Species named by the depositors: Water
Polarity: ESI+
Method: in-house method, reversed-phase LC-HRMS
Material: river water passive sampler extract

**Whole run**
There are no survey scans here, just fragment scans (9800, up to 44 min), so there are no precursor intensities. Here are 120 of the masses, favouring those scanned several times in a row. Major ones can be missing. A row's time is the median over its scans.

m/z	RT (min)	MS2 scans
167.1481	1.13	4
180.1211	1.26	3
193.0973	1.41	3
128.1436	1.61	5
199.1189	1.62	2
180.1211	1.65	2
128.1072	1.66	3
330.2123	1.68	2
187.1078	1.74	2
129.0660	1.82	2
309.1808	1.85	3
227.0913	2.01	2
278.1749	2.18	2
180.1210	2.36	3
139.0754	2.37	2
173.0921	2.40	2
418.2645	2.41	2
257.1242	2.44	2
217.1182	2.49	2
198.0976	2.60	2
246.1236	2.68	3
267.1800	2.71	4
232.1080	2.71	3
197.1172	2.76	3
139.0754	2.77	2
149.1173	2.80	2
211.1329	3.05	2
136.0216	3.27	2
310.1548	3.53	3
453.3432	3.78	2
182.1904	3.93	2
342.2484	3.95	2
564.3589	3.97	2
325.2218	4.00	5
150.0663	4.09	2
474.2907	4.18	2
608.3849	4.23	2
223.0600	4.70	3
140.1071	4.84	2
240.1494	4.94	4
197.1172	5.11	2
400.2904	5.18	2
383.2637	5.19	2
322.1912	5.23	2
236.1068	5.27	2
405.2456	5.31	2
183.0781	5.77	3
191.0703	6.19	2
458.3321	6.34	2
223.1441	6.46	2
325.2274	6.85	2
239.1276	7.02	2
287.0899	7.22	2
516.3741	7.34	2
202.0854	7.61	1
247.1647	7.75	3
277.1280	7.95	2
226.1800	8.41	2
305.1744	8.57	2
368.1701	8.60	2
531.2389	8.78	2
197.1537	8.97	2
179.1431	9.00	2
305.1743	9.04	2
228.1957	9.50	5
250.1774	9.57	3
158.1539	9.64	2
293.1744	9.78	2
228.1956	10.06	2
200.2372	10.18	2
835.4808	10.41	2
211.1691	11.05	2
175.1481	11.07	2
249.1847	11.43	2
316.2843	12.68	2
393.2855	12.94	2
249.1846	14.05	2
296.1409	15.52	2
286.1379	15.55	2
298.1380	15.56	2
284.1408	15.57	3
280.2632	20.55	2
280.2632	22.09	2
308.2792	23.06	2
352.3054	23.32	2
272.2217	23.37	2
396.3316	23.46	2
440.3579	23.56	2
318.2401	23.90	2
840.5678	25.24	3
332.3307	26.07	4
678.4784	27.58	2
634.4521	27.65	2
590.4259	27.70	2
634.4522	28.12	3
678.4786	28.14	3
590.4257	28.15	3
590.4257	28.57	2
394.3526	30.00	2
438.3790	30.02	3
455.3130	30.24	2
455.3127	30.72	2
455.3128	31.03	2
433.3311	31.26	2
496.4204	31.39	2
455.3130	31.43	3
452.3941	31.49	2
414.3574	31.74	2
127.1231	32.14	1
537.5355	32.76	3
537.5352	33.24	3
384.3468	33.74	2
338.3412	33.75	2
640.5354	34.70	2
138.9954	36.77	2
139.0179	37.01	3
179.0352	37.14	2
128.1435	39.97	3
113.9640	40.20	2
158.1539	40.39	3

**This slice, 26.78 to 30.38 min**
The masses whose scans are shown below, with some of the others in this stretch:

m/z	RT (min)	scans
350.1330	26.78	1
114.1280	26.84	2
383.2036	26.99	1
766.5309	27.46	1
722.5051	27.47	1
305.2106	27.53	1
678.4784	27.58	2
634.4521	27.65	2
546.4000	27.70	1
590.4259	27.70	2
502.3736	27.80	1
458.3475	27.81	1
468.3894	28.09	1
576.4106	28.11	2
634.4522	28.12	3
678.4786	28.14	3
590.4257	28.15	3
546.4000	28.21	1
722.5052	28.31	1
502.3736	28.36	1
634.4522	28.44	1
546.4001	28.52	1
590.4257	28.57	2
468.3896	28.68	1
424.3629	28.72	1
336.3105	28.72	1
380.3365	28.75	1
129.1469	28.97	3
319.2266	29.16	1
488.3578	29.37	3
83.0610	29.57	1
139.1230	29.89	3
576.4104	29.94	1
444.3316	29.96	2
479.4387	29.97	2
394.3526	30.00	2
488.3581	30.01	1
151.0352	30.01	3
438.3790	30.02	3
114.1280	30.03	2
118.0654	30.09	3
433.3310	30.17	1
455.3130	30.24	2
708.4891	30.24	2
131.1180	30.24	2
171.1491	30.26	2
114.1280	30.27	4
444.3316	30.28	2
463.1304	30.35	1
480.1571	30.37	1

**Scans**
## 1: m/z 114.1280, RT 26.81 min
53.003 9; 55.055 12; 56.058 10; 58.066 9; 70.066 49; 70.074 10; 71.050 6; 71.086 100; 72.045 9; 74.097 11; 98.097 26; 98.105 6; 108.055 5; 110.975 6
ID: Losses from the precursor: C3H9N to 55.055. Fragments: 98.097 C6H12N+, 74.097 C4H12N+, 71.086 C5H11+, 70.066 C4H8N+, 55.055 C4H7+. Best ion formula, uncertain: C7H16N+. Confidence 0.67.

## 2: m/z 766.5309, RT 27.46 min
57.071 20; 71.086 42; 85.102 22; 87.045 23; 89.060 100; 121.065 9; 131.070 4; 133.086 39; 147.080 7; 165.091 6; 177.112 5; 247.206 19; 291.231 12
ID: [M+NH4]+ of C39H72O13; a weak lead is CCCCCCCCCc1ccc(OCCOCCOCCOCCOCCOCCOCCOCCOCCOCCOCCOCCO)cc1 or something close to it. Confidence 0.53. Likely class: Phenol ethers.
Chance of each structure for C39H72O13 [M+NH4]+:
  CCCCCCCCCc1ccc(OCCOCCOCCOCCOCCOCCOCCOCCOCCOCCOCCOCCO)cc1, p=0.34
  CCCCCCC(C)(C)c1ccc(OCCOCCOCCOCCOCCOCCOCCOCCOCCOCCOCCOCCO)cc1, p=0.10
  CCC(C)CCC(CC)c1ccc(OCCOCCOCCOCCOCCOCCOCCOCCOCCOCCOCCOCCO)cc1, p=0.06
  CCCCC(CCCC)c1ccc(OCCOCCOCCOCCOCCOCCOCCOCCOCCOCCOCCOCCO)cc1, p=0.03
  other, p=0.47

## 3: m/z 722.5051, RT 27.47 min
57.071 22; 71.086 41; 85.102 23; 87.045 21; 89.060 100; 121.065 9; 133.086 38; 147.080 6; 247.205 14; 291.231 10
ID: [M+NH4]+ of C37H68O12; a weak lead is CCCCCCCCCc1ccc(OCCOCCOCCOCCOCCOCCOCCOCCOCCOCCOCCO)cc1 or something close to it. Confidence 0.53. Likely class: Phenol ethers.
Chance of each structure for C37H68O12 [M+NH4]+:
  CCCCCCCCCc1ccc(OCCOCCOCCOCCOCCOCCOCCOCCOCCOCCOCCO)cc1, p=0.37
  CCCCCCC(C)(C)c1ccc(OCCOCCOCCOCCOCCOCCOCCOCCOCCOCCOCCO)cc1, p=0.11
  CCC(C)CCC(CC)c1ccc(OCCOCCOCCOCCOCCOCCOCCOCCOCCOCCOCCO)cc1, p=0.06
  other, p=0.46

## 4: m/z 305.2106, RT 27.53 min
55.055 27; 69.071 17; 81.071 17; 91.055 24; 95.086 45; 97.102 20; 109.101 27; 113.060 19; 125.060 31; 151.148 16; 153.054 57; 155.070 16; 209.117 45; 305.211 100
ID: Likely formula C19H28O3 ([M+H]+, ion C19H29O3+). Confidence 0.85.

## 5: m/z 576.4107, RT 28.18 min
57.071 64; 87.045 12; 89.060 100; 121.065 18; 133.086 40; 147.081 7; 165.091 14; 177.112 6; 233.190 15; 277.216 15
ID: Peaks explained: 277.216 C18H29O2+, 233.190 C16H25O+, 133.086 C6H13O3+, 121.065 C8H9O+, 89.060 C4H9O2+, 57.071 C4H9+. [M+NH4]+ of C30H54O9; best candidate, uncertain: Anapoe-X-114, CC(C)(C)CC(C)(C)c1ccc(OCCOCCOCCOCCOCCOCCOCCOCCO)cc1. Confidence 0.52.
Chance of each structure for C30H54O9 [M+NH4]+:
  Anapoe-X-114, CC(C)(C)CC(C)(C)c1ccc(OCCOCCOCCOCCOCCOCCOCCOCCO)cc1, p=0.52
  CCCCCCCCc1ccc(OCCOCCOCCOCCOCCOCCOCCOCCO)cc1, p=0.11
  other, p=0.37

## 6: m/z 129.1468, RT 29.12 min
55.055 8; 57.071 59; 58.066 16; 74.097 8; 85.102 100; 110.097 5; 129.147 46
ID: Formula: undetermined. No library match.

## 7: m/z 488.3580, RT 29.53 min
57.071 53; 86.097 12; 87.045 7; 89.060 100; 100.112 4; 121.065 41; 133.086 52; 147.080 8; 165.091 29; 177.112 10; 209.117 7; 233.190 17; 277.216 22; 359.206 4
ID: [M+NH4]+ of C26H46O7, probably CC(C)(C)CC(C)(C)c1ccc(OCCOCCOCCOCCOCCOCCO)cc1. Confidence 0.77. Likely class: Benzene and substituted derivatives.
Chance of each structure for C26H46O7 [M+NH4]+:
  CC(C)(C)CC(C)(C)c1ccc(OCCOCCOCCOCCOCCOCCO)cc1, p=0.77
  other, p=0.23

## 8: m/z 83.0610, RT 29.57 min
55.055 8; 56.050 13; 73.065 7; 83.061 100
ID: Losses from the precursor: HCN to 56.050. Likely formula C4H6N2 ([M+H]+, ion C4H7N2+).

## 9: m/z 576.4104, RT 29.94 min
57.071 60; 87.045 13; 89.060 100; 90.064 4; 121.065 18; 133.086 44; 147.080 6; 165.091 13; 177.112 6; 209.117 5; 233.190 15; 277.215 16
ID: [M+NH4]+ of C30H54O9, probably Anapoe-X-114, CC(C)(C)CC(C)(C)c1ccc(OCCOCCOCCOCCOCCOCCOCCOCCO)cc1. Confidence 0.72. Likely class: Benzene and substituted derivatives.
Chance of each structure for C30H54O9 [M+NH4]+:
  Anapoe-X-114, CC(C)(C)CC(C)(C)c1ccc(OCCOCCOCCOCCOCCOCCOCCOCCO)cc1, p=0.72
  other, p=0.28

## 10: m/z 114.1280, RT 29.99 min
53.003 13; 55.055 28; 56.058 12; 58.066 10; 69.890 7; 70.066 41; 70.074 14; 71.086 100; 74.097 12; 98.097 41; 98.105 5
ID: Losses from the precursor: C4H8 to 58.066, C3H9N to 55.055. Likely formula C7H15N ([M+H]+, ion C7H16N+). This scan alone may not settle the call. Confidence 0.86.
Chance of each structure for C7H15N [M+H]+:
  Azocane, C1CCCNCCC1, p=0.08
  2,6-Dimethylpiperidine, CC1CCCC(C)N1, p=0.03
  other, p=0.89

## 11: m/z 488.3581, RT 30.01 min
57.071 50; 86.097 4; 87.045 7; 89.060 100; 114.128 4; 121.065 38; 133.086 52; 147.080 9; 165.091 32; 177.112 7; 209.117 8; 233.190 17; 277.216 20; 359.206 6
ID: [M+NH4]+ of C26H46O7, probably CC(C)(C)CC(C)(C)c1ccc(OCCOCCOCCOCCOCCOCCO)cc1. Confidence 0.76. Likely class: Benzene and substituted derivatives.
Chance of each structure for C26H46O7 [M+NH4]+:
  CC(C)(C)CC(C)(C)c1ccc(OCCOCCOCCOCCOCCOCCO)cc1, p=0.76
  other, p=0.24

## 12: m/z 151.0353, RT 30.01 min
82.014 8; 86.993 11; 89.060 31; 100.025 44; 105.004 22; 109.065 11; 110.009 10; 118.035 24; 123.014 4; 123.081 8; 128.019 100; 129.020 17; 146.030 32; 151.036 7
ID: Probably not a sample metabolite as such: magnesium adduct ion, MgC5H7N2O2+. Confidence 0.79.

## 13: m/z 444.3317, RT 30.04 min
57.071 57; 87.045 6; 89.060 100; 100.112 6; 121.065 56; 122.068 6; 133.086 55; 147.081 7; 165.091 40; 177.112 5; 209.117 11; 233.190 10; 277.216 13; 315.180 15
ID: [M+NH4]+ of C24H42O6, probably CC(C)(C)CC(C)(C)c1ccc(OCCOCCOCCOCCOCCO)cc1. Confidence 0.75. Likely class: Benzene and substituted derivatives.
Chance of each structure for C24H42O6 [M+NH4]+:
  CC(C)(C)CC(C)(C)c1ccc(OCCOCCOCCOCCOCCO)cc1, p=0.75
  other, p=0.25

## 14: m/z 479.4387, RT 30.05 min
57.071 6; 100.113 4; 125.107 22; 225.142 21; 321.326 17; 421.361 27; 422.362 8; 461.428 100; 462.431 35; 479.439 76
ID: Losses from the precursor: H2O to 461.428. Small ions: 125.107 C7H13N2+. Formula: undetermined. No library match.

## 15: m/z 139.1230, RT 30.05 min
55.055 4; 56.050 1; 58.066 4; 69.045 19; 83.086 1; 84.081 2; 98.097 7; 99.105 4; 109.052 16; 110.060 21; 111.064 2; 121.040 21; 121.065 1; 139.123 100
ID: Small ions: 98.097 C6H12N+, 84.081 C5H10N+. Formula: undetermined. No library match.

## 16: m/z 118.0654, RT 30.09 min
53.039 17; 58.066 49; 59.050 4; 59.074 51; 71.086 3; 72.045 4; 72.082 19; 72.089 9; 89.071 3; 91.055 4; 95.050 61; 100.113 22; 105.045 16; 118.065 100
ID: Best ion formula, uncertain: C8H8N+. The call may need more than this one scan.

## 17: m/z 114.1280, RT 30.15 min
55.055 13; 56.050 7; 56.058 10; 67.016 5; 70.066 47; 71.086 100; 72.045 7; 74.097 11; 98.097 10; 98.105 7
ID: Losses from the precursor: C3H9N to 55.055. Best ion formula, uncertain: C7H16N+. Confidence 0.67.

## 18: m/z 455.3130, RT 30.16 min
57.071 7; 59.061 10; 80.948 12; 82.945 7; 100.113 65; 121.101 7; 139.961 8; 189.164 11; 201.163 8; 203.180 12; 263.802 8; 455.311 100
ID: Composition C27H44NaO4+; not identified further. This ion alone may not settle the call.

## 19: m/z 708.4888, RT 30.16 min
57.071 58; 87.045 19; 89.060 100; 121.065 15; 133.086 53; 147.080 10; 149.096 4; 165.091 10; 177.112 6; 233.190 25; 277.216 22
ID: Peaks explained: 89.060 C4H9O2+, 57.071 C4H9+. [M+NH4]+ of C36H66O12, probably Octoxynol-11, CC(C)(C)CC(C)(C)c1ccc(OCCOCCOCCOCCOCCOCCOCCOCCOCCOCCOCCO)cc1. Confidence 0.76. Likely class: Benzene and substituted derivatives.
Chance of each structure for C36H66O12 [M+NH4]+:
  Octoxynol-11, CC(C)(C)CC(C)(C)c1ccc(OCCOCCOCCOCCOCCOCCOCCOCCOCCOCCOCCO)cc1, p=0.76
  CCCCCCCCc1ccc(OCCOCCOCCOCCOCCOCCOCCOCCOCCOCCOCCO)cc1, p=0.03
  other, p=0.21

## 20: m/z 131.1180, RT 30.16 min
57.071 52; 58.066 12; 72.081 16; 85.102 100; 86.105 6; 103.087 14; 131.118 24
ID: Losses from the precursor: C2H4 to 103.087. Assigned ions: 72.081 C4H10N+, 57.071 C4H9+. Likely formula C6H14N2O ([M+H]+, ion C6H15N2O+).

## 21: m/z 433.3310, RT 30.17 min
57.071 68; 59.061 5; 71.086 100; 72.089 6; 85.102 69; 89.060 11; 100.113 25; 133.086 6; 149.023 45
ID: Fragment formulas: 149.023 C8H5O3+, 85.102 C6H13+, 71.086 C5H11+, 57.071 C4H9+. Likely formula C27H44O4 ([M+H]+, ion C27H45O4+). Confidence 0.90. Likely class: Benzene and substituted derivatives.
Chance of each structure for C27H44O4 [M+H]+:
  CC(C)CCCCCCCOC(=O)c1ccccc1C(=O)OCCCCCCC(C)C, p=0.14
  2-O-decyl 1-O-nonyl benzene-1,2-dicarboxylate, CCCCCCCCCCOC(=O)c1ccccc1C(=O)OCCCCCCCCC, p=0.09
  other, p=0.77

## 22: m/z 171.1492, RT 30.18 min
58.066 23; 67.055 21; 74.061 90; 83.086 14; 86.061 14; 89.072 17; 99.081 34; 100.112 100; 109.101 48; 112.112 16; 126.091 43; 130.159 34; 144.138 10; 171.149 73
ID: Losses from the precursor: HCN to 144.138, C2H7N to 126.091. Likely formula C9H18N2O ([M+H]+, ion C9H19N2O+). Confidence 0.87.

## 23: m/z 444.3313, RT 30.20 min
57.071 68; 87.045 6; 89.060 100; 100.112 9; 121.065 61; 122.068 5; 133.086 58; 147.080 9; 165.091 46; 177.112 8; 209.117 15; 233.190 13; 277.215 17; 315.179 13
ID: Fragments: 233.190 C16H25O+, 209.117 C12H17O3+, 165.091 C10H13O2+, 147.080 C10H11O+, 121.065 C8H9O+, 57.071 C4H9+. [M+NH4]+ of C24H42O6, probably CC(C)(C)CC(C)(C)c1ccc(OCCOCCOCCOCCOCCO)cc1. Confidence 0.75. Likely class: Benzene and substituted derivatives.
Chance of each structure for C24H42O6 [M+NH4]+:
  CC(C)(C)CC(C)(C)c1ccc(OCCOCCOCCOCCOCCO)cc1, p=0.75
  other, p=0.25

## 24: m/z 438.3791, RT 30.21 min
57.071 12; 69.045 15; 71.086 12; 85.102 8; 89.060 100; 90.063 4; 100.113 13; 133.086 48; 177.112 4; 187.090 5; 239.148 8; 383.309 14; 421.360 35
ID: Likely formula C23H48O6 ([M+NH4]+, ion C23H52NO6+). Confidence 0.92. Likely class: Organooxygen compounds.

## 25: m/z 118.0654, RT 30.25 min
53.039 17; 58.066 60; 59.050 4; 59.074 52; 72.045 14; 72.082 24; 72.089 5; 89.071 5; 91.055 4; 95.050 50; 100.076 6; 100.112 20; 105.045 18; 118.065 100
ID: Best ion formula, uncertain: C8H8N+. The call may need more than this one scan.

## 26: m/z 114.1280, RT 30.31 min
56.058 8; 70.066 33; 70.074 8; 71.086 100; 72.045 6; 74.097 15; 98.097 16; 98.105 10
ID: Peaks explained: 71.086 C5H11+, 70.066 C4H8N+. Best ion formula, uncertain: C7H16N+. Confidence 0.67.

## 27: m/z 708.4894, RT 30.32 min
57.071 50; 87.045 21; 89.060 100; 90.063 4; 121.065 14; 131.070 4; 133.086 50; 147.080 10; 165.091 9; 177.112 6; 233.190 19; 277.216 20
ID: Fragments: 133.086 C6H13O3+, 89.060 C4H9O2+. [M+NH4]+ of C36H66O12, probably Octoxynol-11, CC(C)(C)CC(C)(C)c1ccc(OCCOCCOCCOCCOCCOCCOCCOCCOCCOCCOCCO)cc1. Confidence 0.76. Likely class: Benzene and substituted derivatives.
Chance of each structure for C36H66O12 [M+NH4]+:
  Octoxynol-11, CC(C)(C)CC(C)(C)c1ccc(OCCOCCOCCOCCOCCOCCOCCOCCOCCOCCOCCO)cc1, p=0.76
  CCCCCCCCc1ccc(OCCOCCOCCOCCOCCOCCOCCOCCOCCOCCOCCO)cc1, p=0.03
  other, p=0.21

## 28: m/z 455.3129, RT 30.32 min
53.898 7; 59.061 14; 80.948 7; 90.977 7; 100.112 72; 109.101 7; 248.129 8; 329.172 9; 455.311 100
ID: Appears at about the same time as scan 21, and together they fit one molecule, C27H44O4, as [M+H]+ there and [M+Na]+ here. That would make the ion C27H44NaO4+.

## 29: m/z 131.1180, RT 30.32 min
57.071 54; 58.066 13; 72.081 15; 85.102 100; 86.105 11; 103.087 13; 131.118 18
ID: Losses from the precursor: C2H4 to 103.087. Peaks explained: 72.081 C4H10N+, 57.071 C4H9+. Likely formula C6H14N2O ([M+H]+, ion C6H15N2O+).

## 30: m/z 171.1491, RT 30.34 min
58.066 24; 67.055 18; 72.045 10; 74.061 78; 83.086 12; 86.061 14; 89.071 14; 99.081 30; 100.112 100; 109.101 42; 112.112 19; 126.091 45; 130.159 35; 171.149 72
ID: Losses from the precursor: C2H7N to 126.091. Peaks explained: 126.091 C7H12NO+, 109.101 C8H13+, 100.112 C6H14N+, 74.061 C3H8NO+. Likely formula C9H18N2O ([M+H]+, ion C9H19N2O+). Confidence 0.87.

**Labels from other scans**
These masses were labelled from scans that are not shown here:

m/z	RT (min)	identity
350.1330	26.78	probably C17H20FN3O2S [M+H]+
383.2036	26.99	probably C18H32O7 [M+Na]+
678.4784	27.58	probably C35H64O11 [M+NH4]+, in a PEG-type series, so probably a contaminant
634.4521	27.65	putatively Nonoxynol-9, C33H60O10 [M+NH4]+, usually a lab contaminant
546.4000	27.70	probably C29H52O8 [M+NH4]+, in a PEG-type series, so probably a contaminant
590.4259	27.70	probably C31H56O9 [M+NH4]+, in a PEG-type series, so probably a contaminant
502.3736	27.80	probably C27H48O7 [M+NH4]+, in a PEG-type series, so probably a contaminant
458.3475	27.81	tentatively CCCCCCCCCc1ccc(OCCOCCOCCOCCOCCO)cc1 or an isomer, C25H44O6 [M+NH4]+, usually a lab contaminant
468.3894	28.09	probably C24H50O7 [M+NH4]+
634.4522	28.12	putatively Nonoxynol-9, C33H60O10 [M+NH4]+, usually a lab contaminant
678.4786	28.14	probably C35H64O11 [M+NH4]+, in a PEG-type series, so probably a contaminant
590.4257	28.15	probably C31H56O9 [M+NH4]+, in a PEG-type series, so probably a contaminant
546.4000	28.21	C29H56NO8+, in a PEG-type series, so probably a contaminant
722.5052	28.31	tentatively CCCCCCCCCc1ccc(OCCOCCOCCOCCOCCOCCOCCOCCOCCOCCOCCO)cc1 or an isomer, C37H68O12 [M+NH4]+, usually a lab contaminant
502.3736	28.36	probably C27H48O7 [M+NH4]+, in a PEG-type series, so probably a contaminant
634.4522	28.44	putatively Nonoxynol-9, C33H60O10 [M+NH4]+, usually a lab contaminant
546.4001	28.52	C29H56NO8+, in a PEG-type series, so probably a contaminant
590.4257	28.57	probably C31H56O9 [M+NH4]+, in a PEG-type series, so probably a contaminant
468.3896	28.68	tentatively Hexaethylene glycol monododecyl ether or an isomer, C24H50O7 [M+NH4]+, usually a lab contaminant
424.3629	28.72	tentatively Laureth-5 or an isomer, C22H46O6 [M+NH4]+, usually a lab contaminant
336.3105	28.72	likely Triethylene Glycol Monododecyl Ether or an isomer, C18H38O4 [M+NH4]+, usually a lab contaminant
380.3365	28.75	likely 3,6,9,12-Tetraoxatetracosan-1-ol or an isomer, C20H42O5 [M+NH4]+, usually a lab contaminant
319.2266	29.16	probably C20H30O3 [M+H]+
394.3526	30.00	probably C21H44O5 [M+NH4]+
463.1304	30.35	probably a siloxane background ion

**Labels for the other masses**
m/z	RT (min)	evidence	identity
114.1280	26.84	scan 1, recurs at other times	tentatively C7H16N+ (perhaps background, or a peak's tail)
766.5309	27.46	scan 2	tentatively CCCCCCCCCc1ccc(OCCOCCOCCOCCOCCOCCOCCOCCOCCOCCOCCOCCO)cc1 or an isomer, C39H72O13 [M+NH4]+, usually a lab contaminant
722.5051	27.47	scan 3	tentatively CCCCCCCCCc1ccc(OCCOCCOCCOCCOCCOCCOCCOCCOCCOCCOCCO)cc1 or an isomer, C37H68O12 [M+NH4]+, usually a lab contaminant
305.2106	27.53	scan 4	probably C19H28O3 [M+H]+
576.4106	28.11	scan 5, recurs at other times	tentatively Anapoe-X-114, C30H54O9 [M+NH4]+, usually a lab contaminant (perhaps background, or a peak's tail)
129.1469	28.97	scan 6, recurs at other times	unknown (perhaps background, or a peak's tail)
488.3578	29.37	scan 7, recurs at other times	likely CC(C)(C)CC(C)(C)c1ccc(OCCOCCOCCOCCOCCOCCO)cc1, C26H46O7 [M+NH4]+, usually a lab contaminant (perhaps background, or a peak's tail)
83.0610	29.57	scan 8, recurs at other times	probably C4H6N2 [M+H]+ (perhaps background, or a peak's tail)
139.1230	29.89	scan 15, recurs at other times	unknown (perhaps background, or a peak's tail)
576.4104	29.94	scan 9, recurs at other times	likely Anapoe-X-114, C30H54O9 [M+NH4]+, usually a lab contaminant (perhaps background, or a peak's tail)
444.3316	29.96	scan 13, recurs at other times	likely CC(C)(C)CC(C)(C)c1ccc(OCCOCCOCCOCCOCCO)cc1, C24H42O6 [M+NH4]+, usually a lab contaminant (perhaps background, or a peak's tail)
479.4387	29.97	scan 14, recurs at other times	unknown (perhaps background, or a peak's tail)
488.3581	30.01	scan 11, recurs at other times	likely CC(C)(C)CC(C)(C)c1ccc(OCCOCCOCCOCCOCCOCCO)cc1, C26H46O7 [M+NH4]+, usually a lab contaminant (perhaps background, or a peak's tail)
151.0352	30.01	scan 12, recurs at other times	probably a magnesium adduct ion (perhaps background, or a peak's tail)
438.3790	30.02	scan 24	probably C23H48O6 [M+NH4]+
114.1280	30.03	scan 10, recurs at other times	probably C7H15N [M+H]+ (perhaps background, or a peak's tail)
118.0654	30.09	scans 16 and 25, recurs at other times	tentatively C8H8N+ (perhaps background, or a peak's tail)
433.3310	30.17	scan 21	probably C27H44O4 [M+H]+
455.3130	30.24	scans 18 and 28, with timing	probably [M+Na]+ of the molecule that gives 433.3310 (C27H44O4)
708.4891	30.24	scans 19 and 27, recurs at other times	likely Octoxynol-11, C36H66O12 [M+NH4]+, usually a lab contaminant (perhaps background, or a peak's tail)
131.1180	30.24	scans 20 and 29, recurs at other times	probably C6H14N2O [M+H]+ (perhaps background, or a peak's tail)
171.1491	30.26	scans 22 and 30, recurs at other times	probably C9H18N2O [M+H]+ (perhaps background, or a peak's tail)
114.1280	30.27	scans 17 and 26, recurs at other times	tentatively C7H16N+ (perhaps background, or a peak's tail)
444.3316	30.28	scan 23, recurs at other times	likely CC(C)(C)CC(C)(C)c1ccc(OCCOCCOCCOCCOCCO)cc1, C24H42O6 [M+NH4]+, usually a lab contaminant (perhaps background, or a peak's tail)
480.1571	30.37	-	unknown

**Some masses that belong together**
- At 30.17 min, 2 masses probably come from one molecule, C27H44O4: 433.3310 [M+H]+ and 455.3130 [M+Na]+.